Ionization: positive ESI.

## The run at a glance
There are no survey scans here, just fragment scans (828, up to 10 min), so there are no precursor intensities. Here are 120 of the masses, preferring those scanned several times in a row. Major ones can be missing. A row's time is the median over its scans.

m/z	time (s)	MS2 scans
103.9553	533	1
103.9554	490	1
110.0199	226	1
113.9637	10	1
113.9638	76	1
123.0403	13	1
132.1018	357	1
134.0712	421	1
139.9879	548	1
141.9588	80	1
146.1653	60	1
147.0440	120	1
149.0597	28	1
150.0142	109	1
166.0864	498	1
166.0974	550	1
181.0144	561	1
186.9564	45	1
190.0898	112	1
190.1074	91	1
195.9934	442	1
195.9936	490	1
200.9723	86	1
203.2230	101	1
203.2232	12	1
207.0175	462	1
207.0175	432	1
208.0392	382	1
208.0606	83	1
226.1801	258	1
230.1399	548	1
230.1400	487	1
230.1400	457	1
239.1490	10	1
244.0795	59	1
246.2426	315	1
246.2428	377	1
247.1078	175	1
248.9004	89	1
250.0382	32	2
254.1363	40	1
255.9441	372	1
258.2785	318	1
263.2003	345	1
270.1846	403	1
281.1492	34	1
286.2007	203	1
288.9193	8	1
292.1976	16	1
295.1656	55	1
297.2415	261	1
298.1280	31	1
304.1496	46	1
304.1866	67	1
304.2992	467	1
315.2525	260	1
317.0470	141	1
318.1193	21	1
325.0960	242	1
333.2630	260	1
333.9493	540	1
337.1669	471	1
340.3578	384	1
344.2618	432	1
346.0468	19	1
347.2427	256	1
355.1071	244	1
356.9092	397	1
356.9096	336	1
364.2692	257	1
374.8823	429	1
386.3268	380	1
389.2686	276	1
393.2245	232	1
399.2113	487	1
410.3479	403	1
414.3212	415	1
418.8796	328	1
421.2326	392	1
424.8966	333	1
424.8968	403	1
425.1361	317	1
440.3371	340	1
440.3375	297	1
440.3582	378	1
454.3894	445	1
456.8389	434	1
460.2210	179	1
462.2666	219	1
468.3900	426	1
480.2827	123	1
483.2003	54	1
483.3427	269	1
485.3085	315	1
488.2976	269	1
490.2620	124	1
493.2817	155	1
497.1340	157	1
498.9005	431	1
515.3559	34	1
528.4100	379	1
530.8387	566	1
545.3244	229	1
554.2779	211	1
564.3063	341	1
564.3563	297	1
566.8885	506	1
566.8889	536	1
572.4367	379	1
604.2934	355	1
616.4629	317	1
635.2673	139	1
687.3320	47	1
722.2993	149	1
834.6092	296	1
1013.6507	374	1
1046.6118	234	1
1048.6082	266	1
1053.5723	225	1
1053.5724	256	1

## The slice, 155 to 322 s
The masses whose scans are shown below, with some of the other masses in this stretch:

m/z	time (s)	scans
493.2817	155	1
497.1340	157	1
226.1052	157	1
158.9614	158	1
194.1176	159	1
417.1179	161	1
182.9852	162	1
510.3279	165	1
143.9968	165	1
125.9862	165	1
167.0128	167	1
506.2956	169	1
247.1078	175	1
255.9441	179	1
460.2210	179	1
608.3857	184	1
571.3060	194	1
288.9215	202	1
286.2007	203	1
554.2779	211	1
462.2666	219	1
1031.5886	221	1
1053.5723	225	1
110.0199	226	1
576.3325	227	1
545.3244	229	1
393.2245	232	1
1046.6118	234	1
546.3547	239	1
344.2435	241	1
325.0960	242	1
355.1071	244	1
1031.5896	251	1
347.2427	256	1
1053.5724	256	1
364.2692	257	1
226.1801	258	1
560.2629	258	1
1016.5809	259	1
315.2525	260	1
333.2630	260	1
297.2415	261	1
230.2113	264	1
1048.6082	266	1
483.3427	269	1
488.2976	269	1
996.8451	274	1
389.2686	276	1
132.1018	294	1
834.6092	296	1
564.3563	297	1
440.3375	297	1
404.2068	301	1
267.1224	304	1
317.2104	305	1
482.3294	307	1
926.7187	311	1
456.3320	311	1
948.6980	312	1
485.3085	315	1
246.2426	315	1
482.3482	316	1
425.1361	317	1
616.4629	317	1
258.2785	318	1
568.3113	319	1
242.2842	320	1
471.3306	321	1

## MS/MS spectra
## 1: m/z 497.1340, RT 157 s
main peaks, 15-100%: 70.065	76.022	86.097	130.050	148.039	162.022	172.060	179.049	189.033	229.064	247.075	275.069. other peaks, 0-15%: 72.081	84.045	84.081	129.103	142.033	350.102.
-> Ion C20H25N4O9S+, likely [M+H]+ of C20H24N4O9S; structure open. Confidence 0.82.
Peak formulas, by exact mass:
  70.065 C4H8N+
  72.081 C4H10N+
  76.022 C2H6NS+
  84.045 C4H6NO+
  84.081 C5H10N+
  86.097 C5H12N+
  129.103 C6H13N2O+
  130.050 C5H8NO3+
  142.033 C6H8NOS+
  148.039 C8H6NO2+
  162.022 C5H8NO3S+
  172.060 C7H10NO4+
  247.075 C9H15N2O4S+
  350.102 C12H20N3O7S+
Candidates for C20H24N4O9S [M+H]+, with the chance of each:
  CC(=O)NC(CCC(=O)NC(CSC(=O)c1ccccc1NC=O)C(=O)NCC(=O)O)C(=O)O (in silico) 17%
  none of these 83%

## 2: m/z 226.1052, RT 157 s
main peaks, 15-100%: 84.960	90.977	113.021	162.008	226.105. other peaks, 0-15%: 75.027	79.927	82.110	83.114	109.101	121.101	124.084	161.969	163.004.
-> Tentative composition C9H17NNaO4+.

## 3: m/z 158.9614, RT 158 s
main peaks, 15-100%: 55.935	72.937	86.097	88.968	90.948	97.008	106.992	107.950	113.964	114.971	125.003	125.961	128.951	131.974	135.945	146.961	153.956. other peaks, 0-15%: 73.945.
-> Reads as salt cluster ion. Confidence 0.80.

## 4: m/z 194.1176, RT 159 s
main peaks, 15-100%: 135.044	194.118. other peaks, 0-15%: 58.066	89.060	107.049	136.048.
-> Tentatively (4-carboxyphenyl)methyl-trimethylazanium, C[N+](C)(C)Cc1ccc(C(=O)O)cc1 (C11H16NO2, [M]+). Confidence 0.58.
Peak formulas, by exact mass:
  58.066 C3H8N+
  107.049 C7H7O+
  135.044 C8H7O2+
  194.118 precursor
Candidates for C11H16NO2 [M]+, with the chance of each:
  (4-carboxyphenyl)methyl-trimethylazanium, C[N+](C)(C)Cc1ccc(C(=O)O)cc1 58%
  (3-carboxyphenyl)methyl-trimethylazanium, C[N+](C)(C)Cc1cccc(C(=O)O)c1 6%
  none of these 36%

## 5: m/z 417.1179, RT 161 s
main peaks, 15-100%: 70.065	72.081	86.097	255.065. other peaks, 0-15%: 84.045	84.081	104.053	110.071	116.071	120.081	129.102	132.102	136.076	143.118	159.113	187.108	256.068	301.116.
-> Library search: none. No formula scored well. Mass differences fit C6H10O5 to 255.065. By mass alone: 159.113 C7H15N2O2+, 129.102 C6H13N2O+, 86.097 C5H12N+, 84.081 C5H10N+, 72.081 C4H10N+, 70.065 C4H8N+. Possible markers: 86.097 (leucine or isoleucine immonium), 70.065 (proline immonium).

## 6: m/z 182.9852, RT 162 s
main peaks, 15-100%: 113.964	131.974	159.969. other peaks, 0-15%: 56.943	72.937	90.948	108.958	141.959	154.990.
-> Reads as inorganic or metal-containing ion. Confidence 0.80.

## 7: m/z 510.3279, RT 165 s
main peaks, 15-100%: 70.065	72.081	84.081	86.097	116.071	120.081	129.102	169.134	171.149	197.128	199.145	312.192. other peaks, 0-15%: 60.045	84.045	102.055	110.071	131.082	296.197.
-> Likely CC(C)C(N)C(=O)NC(C(=O)N1CCCC1C(=O)NC(C(=O)N1CCCC1C(=O)O)C(C)C)C(C)C or a close isomer (C25H43N5O6, [M+H]+). Confidence 0.71. Likely class: Polypeptides.
Peak formulas, by exact mass:
  60.045 C2H6NO+
  70.065 C4H8N+
  72.081 C4H10N+
  84.045 C4H6NO+
  84.081 C5H10N+
  86.097 C5H12N+
  110.071 C5H8N3+
  116.071 C5H10NO2+
  120.081 C8H10N+
  129.102 C6H13N2O+
  131.082 C5H11N2O2+
  169.134 C9H17N2O+
  171.149 C9H19N2O+
  197.128 C10H17N2O2+
  199.145 C10H19N2O2+
  296.197 C15H26N3O3+
  312.192 C15H26N3O4+

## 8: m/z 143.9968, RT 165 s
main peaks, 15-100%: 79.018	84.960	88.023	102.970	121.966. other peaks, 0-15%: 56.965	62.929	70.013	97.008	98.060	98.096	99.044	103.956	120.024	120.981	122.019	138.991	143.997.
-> Reads as inorganic or metal-containing ion. A better scan would help confirm this. Confidence 0.78.

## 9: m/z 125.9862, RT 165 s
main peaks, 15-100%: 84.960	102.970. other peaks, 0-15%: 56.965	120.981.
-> Likely calcium adduct ion: CaC3H4NO2+. Confidence 0.65.

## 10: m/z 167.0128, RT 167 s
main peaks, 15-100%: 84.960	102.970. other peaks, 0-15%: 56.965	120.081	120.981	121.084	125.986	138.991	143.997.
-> Reads as inorganic or metal-containing ion. Confidence 0.80.

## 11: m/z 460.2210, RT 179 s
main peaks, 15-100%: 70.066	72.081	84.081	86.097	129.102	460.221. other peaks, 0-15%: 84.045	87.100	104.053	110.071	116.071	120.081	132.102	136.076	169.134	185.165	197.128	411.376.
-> Ion C25H31N3NaO4+, likely [M+Na]+ of C25H31N3O4; structure open. Confidence 0.74.
Peak formulas, by exact mass:
  70.066 C4H8N+
  72.081 C4H10N+
  84.045 C4H6NO+
  84.081 C5H10N+
  86.097 C5H12N+
  110.071 C5H8N3+
  116.071 C5H10NO2+
  120.081 C8H10N+
  129.102 C6H13N2O+
  132.102 C6H14NO2+
  136.076 C8H10NO+
  169.134 C9H17N2O+
  185.165 C10H21N2O+
  197.128 C10H17N2O2+
  460.221 precursor
Candidates for C25H31N3O4 [M+Na]+, with the chance of each:
  Dicoumaroyl Spermidine, O=C(C=Cc1ccc(O)cc1)NCCCCNCCCNC(=O)C=Cc1ccc(O)cc1 14%
  O=C1CC(c2ccc(O)cc2)NCCCN(C(=O)C=Cc2ccc(O)cc2)CCCCN1 13%
  Lunarine, O=C1CCC23C=CC(=O)NCCCCNCCCNC(=O)C=Cc4ccc(c2c4)OC3C1 8%
  none of these 65%

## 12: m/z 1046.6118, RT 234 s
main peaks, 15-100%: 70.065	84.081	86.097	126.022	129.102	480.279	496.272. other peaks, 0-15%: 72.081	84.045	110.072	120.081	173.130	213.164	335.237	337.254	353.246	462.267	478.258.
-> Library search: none. No formula scored well. By mass alone: 129.102 C6H13N2O+, 120.081 C8H10N+, 110.072 C5H8N3+, 86.097 C5H12N+, 84.081 C5H10N+, 72.081 C4H10N+, 70.065 C4H8N+. Possible markers: 86.097 (leucine or isoleucine immonium), 84.081 (lysine or pipecolate immonium), 70.065 (proline immonium).

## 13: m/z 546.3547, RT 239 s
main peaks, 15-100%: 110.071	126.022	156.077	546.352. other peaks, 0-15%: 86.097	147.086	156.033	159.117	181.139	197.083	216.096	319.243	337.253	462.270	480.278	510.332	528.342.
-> Tentatively His-CA, CC(CCC(=O)NC(Cc1cnc[nH]1)C(=O)O)C1CCC2C3C(O)CC4CC(O)CCC4(C)C3CC(O)C12C or a related isomer (C30H47N3O6, [M+H]+). Confidence 0.63.
Peak formulas, by exact mass:
  86.097 C5H12N+
  110.071 C5H8N3+
  156.077 C6H10N3O2+
  159.117 C12H15+
  319.243 C24H31+
  337.253 C24H33O+
  510.332 C30H44N3O4+
  528.342 C30H46N3O5+
  546.352 precursor

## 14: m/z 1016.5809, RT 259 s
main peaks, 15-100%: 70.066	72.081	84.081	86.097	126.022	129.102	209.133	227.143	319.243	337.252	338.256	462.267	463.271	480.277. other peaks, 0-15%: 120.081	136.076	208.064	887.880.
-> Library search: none. No formula scored well. By mass alone: 136.076 C8H10NO+, 129.102 C6H13N2O+, 120.081 C8H10N+, 86.097 C5H12N+, 84.081 C5H10N+, 72.081 C4H10N+, 70.066 C4H8N+. Possible markers: 86.097 (leucine or isoleucine immonium), 84.081 (lysine or pipecolate immonium), 70.066 (proline immonium).

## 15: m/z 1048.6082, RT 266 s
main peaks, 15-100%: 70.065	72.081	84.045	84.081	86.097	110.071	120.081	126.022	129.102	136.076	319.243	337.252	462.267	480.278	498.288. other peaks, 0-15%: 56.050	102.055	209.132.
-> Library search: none. No formula scored well. By mass alone: 136.076 C8H10NO+, 129.102 C6H13N2O+, 120.081 C8H10N+, 110.071 C5H8N3+, 102.055 C4H8NO2+, 86.097 C5H12N+, 84.081 C5H10N+, 84.045 C4H6NO+, 72.081 C4H10N+, 70.065 C4H8N+, 56.050 C3H6N+. Possible markers: 136.076 (tyrosine immonium), 120.081 (phenylalanine immonium), 110.071 (histidine immonium).

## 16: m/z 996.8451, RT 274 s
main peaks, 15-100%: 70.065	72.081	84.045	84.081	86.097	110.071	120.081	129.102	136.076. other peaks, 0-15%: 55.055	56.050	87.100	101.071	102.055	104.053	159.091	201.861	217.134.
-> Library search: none. No formula scored well. By mass alone: 159.091 C10H11N2+, 136.076 C8H10NO+, 129.102 C6H13N2O+, 120.081 C8H10N+, 110.071 C5H8N3+, 102.055 C4H8NO2+, 101.071 C4H9N2O+, 86.097 C5H12N+, 84.081 C5H10N+, 84.045 C4H6NO+, 72.081 C4H10N+, 70.065 C4H8N+, 56.050 C3H6N+. Possible markers: 136.076 (tyrosine immonium), 120.081 (phenylalanine immonium), 110.071 (histidine immonium).

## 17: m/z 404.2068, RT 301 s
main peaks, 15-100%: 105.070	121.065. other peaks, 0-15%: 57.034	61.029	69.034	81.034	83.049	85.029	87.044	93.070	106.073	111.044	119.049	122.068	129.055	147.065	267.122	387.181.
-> Ion C22H30NO6+, likely [M+NH4]+ of C22H26O6; structure open. Confidence 0.98.
Peak formulas, by exact mass:
  69.034 C4H5O+
  93.070 C7H9+
  105.070 C8H9+
  111.044 C6H7O2+
  121.065 C8H9O+
  129.055 C6H9O3+
  147.065 C6H11O4+
Candidates for C22H26O6 [M+NH4]+, with the chance of each:
  Cc1ccc(C2OC3COC(c4ccc(C)cc4)OC3C(C(O)CO)O2)cc1 47%
  Cc1ccc(C2OCC(C(O)C(O)C3COC(c4ccc(C)cc4)O3)O2)cc1 9%
  Cc1ccccc1C1OC2COC(c3ccccc3C)OC2C(C(O)CO)O1 4%
  Cc1ccc(C2OCC(C3OC(c4ccc(C)cc4)OC3C(O)CO)O2)cc1 3%
  none of these 37%

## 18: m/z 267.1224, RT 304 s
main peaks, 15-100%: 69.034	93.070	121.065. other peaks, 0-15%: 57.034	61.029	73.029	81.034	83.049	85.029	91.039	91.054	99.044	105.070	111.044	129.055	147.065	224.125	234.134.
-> Composition C14H19O5+; not identified further. Confidence 1.00.
Peak formulas, by exact mass:
  57.034 C3H5O+
  61.029 C2H5O2+
  69.034 C4H5O+
  83.049 C5H7O+
  85.029 C4H5O2+
  91.039 C3H7O3+
  93.070 C7H9+
  105.070 C8H9+
  111.044 C6H7O2+
  121.065 C8H9O+
  129.055 C6H9O3+
  147.065 C6H11O4+
Candidates for C14H20O6 [M+H-H2O]+, with the chance of each:
  Cc1ccc(C2OC(CO)C(O)C(C(O)CO)O2)cc1 6%
  Cc1ccc(C2OCC(O)C(C(O)C(O)CO)O2)cc1 6%
  none of these 88%

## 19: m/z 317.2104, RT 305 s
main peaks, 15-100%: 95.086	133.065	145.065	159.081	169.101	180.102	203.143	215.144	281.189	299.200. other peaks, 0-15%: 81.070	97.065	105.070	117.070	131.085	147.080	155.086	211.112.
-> Composition C20H29O3+; not identified further. Confidence 1.00.
Peak formulas, by exact mass:
  81.070 C6H9+
  95.086 C7H11+
  97.065 C6H9O+
  105.070 C8H9+
  117.070 C9H9+
  131.085 C10H11+
  133.065 C9H9O+
  145.065 C10H9O+
  147.080 C10H11O+
  155.086 C12H11+
  159.081 C11H11O+
  169.101 C13H13+
  203.143 C14H19O+
  215.144 C15H19O+
  281.189 C20H25O+
  299.200 C20H27O2+

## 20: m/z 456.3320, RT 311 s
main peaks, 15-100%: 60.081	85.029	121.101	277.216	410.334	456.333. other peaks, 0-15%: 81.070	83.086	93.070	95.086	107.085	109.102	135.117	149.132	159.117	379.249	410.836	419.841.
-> Level 3: CAR 18:2;O2 | C25H45NO6 | [M+H]+. Only the carbons, unsaturation and extra oxygens of the chain are known.
Peak formulas, by exact mass:
  60.081 C3H10N+
  81.070 C6H9+
  83.086 C6H11+
  85.029 C4H5O2+
  93.070 C7H9+
  95.086 C7H11+
  107.085 C8H11+
  109.102 C8H13+
  121.101 C9H13+
  135.117 C10H15+
  149.132 C11H17+
  159.117 C12H15+
  277.216 C18H29O2+
  379.249 C22H35O5+
  456.333 precursor

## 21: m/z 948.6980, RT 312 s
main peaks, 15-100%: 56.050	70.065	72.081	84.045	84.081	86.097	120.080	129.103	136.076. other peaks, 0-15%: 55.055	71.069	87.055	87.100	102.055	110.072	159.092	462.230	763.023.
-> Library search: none. No formula scored well. By mass alone: 159.092 C10H11N2+, 136.076 C8H10NO+, 129.103 C6H13N2O+, 120.080 C8H10N+, 110.072 C5H8N3+, 102.055 C4H8NO2+, 87.055 C3H7N2O+, 86.097 C5H12N+, 84.081 C5H10N+, 84.045 C4H6NO+, 72.081 C4H10N+, 70.065 C4H8N+, 56.050 C3H6N+, 55.055 C4H7+. Possible markers: 136.076 (tyrosine immonium), 120.080 (phenylalanine immonium), 86.097 (leucine or isoleucine immonium).

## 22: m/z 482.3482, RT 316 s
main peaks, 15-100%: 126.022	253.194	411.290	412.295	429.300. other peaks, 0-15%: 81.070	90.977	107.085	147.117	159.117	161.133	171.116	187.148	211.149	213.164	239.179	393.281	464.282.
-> Ion C27H48NO6+, likely [M+NH4]+ of C27H44O6; structure open. Confidence 0.94.
Peak formulas, by exact mass:
  81.070 C6H9+
  107.085 C8H11+
  147.117 C11H15+
  159.117 C12H15+
  161.133 C12H17+
  187.148 C14H19+
  211.149 C16H19+
  213.164 C16H21+
  239.179 C18H23+
  253.194 C19H25+
  411.290 C27H39O3+
  429.300 C27H41O4+

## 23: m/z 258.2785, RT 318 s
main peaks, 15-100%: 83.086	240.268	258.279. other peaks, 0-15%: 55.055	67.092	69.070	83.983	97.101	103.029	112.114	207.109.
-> Ion C16H36NO+, likely [M+H]+ of C16H35NO; structure open. Confidence 0.95.
Peak formulas, by exact mass:
  55.055 C4H7+
  69.070 C5H9+
  83.086 C6H11+
  97.101 C7H13+
  240.268 C16H34N+
  258.279 precursor
Candidates for C16H35NO [M+H]+, with the chance of each:
  1-aminohexadecan-2-ol, CCCCCCCCCCCCCCC(O)CN 22%
  CCCCCCCCCCCCC(O)CCCN (in silico) 3%
  none of these 75%

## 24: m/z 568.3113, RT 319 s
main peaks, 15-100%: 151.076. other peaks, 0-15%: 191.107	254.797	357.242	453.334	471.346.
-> Ion C29H46NO10+, likely [M+NH4]+ of C29H42O10; structure open. Confidence 0.94.
Peak formulas, by exact mass:
  151.076 C9H11O2+
  191.107 C12H15O2+
  357.242 C23H33O3+

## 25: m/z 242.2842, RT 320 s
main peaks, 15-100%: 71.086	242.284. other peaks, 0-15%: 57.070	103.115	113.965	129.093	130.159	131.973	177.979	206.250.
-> Composition C16H36N+; not identified further. Confidence 1.00.
Peak formulas, by exact mass:
  57.070 C4H9+
  71.086 C5H11+
  130.159 C8H20N+
  242.284 precursor

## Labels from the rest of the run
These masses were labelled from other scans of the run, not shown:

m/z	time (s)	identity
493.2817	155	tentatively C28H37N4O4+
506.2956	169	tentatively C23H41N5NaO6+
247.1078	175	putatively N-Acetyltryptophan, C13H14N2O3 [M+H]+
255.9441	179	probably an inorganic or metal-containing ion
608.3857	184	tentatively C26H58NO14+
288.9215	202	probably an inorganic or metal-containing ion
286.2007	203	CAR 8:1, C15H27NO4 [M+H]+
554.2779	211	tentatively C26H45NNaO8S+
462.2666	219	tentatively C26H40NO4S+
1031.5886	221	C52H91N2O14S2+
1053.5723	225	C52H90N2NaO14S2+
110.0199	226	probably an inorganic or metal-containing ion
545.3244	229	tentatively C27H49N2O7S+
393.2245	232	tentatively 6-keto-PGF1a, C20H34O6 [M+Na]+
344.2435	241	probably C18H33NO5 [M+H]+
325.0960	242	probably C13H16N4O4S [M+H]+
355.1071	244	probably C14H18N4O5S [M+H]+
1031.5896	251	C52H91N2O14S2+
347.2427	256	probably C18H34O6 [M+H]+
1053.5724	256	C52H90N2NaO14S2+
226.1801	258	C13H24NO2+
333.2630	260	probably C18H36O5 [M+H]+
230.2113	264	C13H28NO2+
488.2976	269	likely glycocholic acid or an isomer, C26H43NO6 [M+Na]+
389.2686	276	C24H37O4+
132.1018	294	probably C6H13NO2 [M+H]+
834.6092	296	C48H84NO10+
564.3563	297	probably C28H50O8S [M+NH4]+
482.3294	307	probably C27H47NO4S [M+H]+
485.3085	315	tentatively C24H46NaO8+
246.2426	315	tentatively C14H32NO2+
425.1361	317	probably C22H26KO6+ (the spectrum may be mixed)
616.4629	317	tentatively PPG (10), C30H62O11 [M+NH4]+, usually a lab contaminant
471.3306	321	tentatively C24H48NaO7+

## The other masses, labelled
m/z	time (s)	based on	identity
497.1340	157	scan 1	probably C20H24N4O9S [M+H]+
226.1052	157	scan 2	tentatively C9H17NNaO4+
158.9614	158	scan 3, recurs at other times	probably a salt cluster ion (perhaps background, or a peak's tail)
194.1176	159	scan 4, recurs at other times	tentatively (4-carboxyphenyl)methyl-trimethylazanium, C11H16NO2 [M]+, usually a lab contaminant (perhaps background, or a peak's tail)
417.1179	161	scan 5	unlabelled
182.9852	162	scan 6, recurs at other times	probably an inorganic or metal-containing ion (perhaps background, or a peak's tail)
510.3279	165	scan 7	likely CC(C)C(N)C(=O)NC(C(=O)N1CCCC1C(=O)NC(C(=O)N1CCCC1C(=O)O)C(C)C)C(C)C or an isomer, C25H43N5O6 [M+H]+
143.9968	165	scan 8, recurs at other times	probably an inorganic or metal-containing ion (perhaps background, or a peak's tail)
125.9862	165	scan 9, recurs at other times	probably a calcium adduct ion (perhaps background, or a peak's tail)
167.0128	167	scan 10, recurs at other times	probably an inorganic or metal-containing ion (perhaps background, or a peak's tail)
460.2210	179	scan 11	probably C25H31N3O4 [M+Na]+
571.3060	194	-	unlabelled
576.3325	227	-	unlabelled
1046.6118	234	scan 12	unlabelled
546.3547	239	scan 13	tentatively His-CA or an isomer, C30H47N3O6 [M+H]+
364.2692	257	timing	probably [M+NH4]+ of the molecule that gives 347.2427 (C18H34O6)
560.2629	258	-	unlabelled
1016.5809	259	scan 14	unlabelled
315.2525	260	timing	probably [M+H-H2O]+ of the molecule that gives 333.2630 (C18H36O5)
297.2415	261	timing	probably [M+H-2H2O]+ of the molecule that gives 333.2630 (C18H36O5)
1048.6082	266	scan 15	unlabelled
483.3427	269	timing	probably [M+NH4]+ of the molecule that gives 488.2976 (likely glycocholic acid or an isomer)
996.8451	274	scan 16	unlabelled
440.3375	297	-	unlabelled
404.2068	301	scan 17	probably C22H26O6 [M+NH4]+
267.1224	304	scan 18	C14H19O5+
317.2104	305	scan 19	C20H29O3+
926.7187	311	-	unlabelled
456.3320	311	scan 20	CAR 18:2;O2, C25H45NO6 [M+H]+
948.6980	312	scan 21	unlabelled
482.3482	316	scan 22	probably C27H44O6 [M+NH4]+
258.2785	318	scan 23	probably C16H35NO [M+H]+
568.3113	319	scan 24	probably C29H42O10 [M+NH4]+
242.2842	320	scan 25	C16H36N+

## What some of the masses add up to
- At 256 s, 2 masses probably come from one molecule, C18H34O6: 347.2427 [M+H]+ and 364.2692 [M+NH4]+.
- At 260 s, 3 masses probably come from one molecule, C18H36O5: 333.2630 [M+H]+, 315.2525 [M+H-H2O]+ and 297.2415 [M+H-2H2O]+.
- At 269 s, 2 masses probably come from one molecule, likely glycocholic acid or an isomer (C26H43NO6): 488.2976 [M+Na]+ and 483.3427 [M+NH4]+.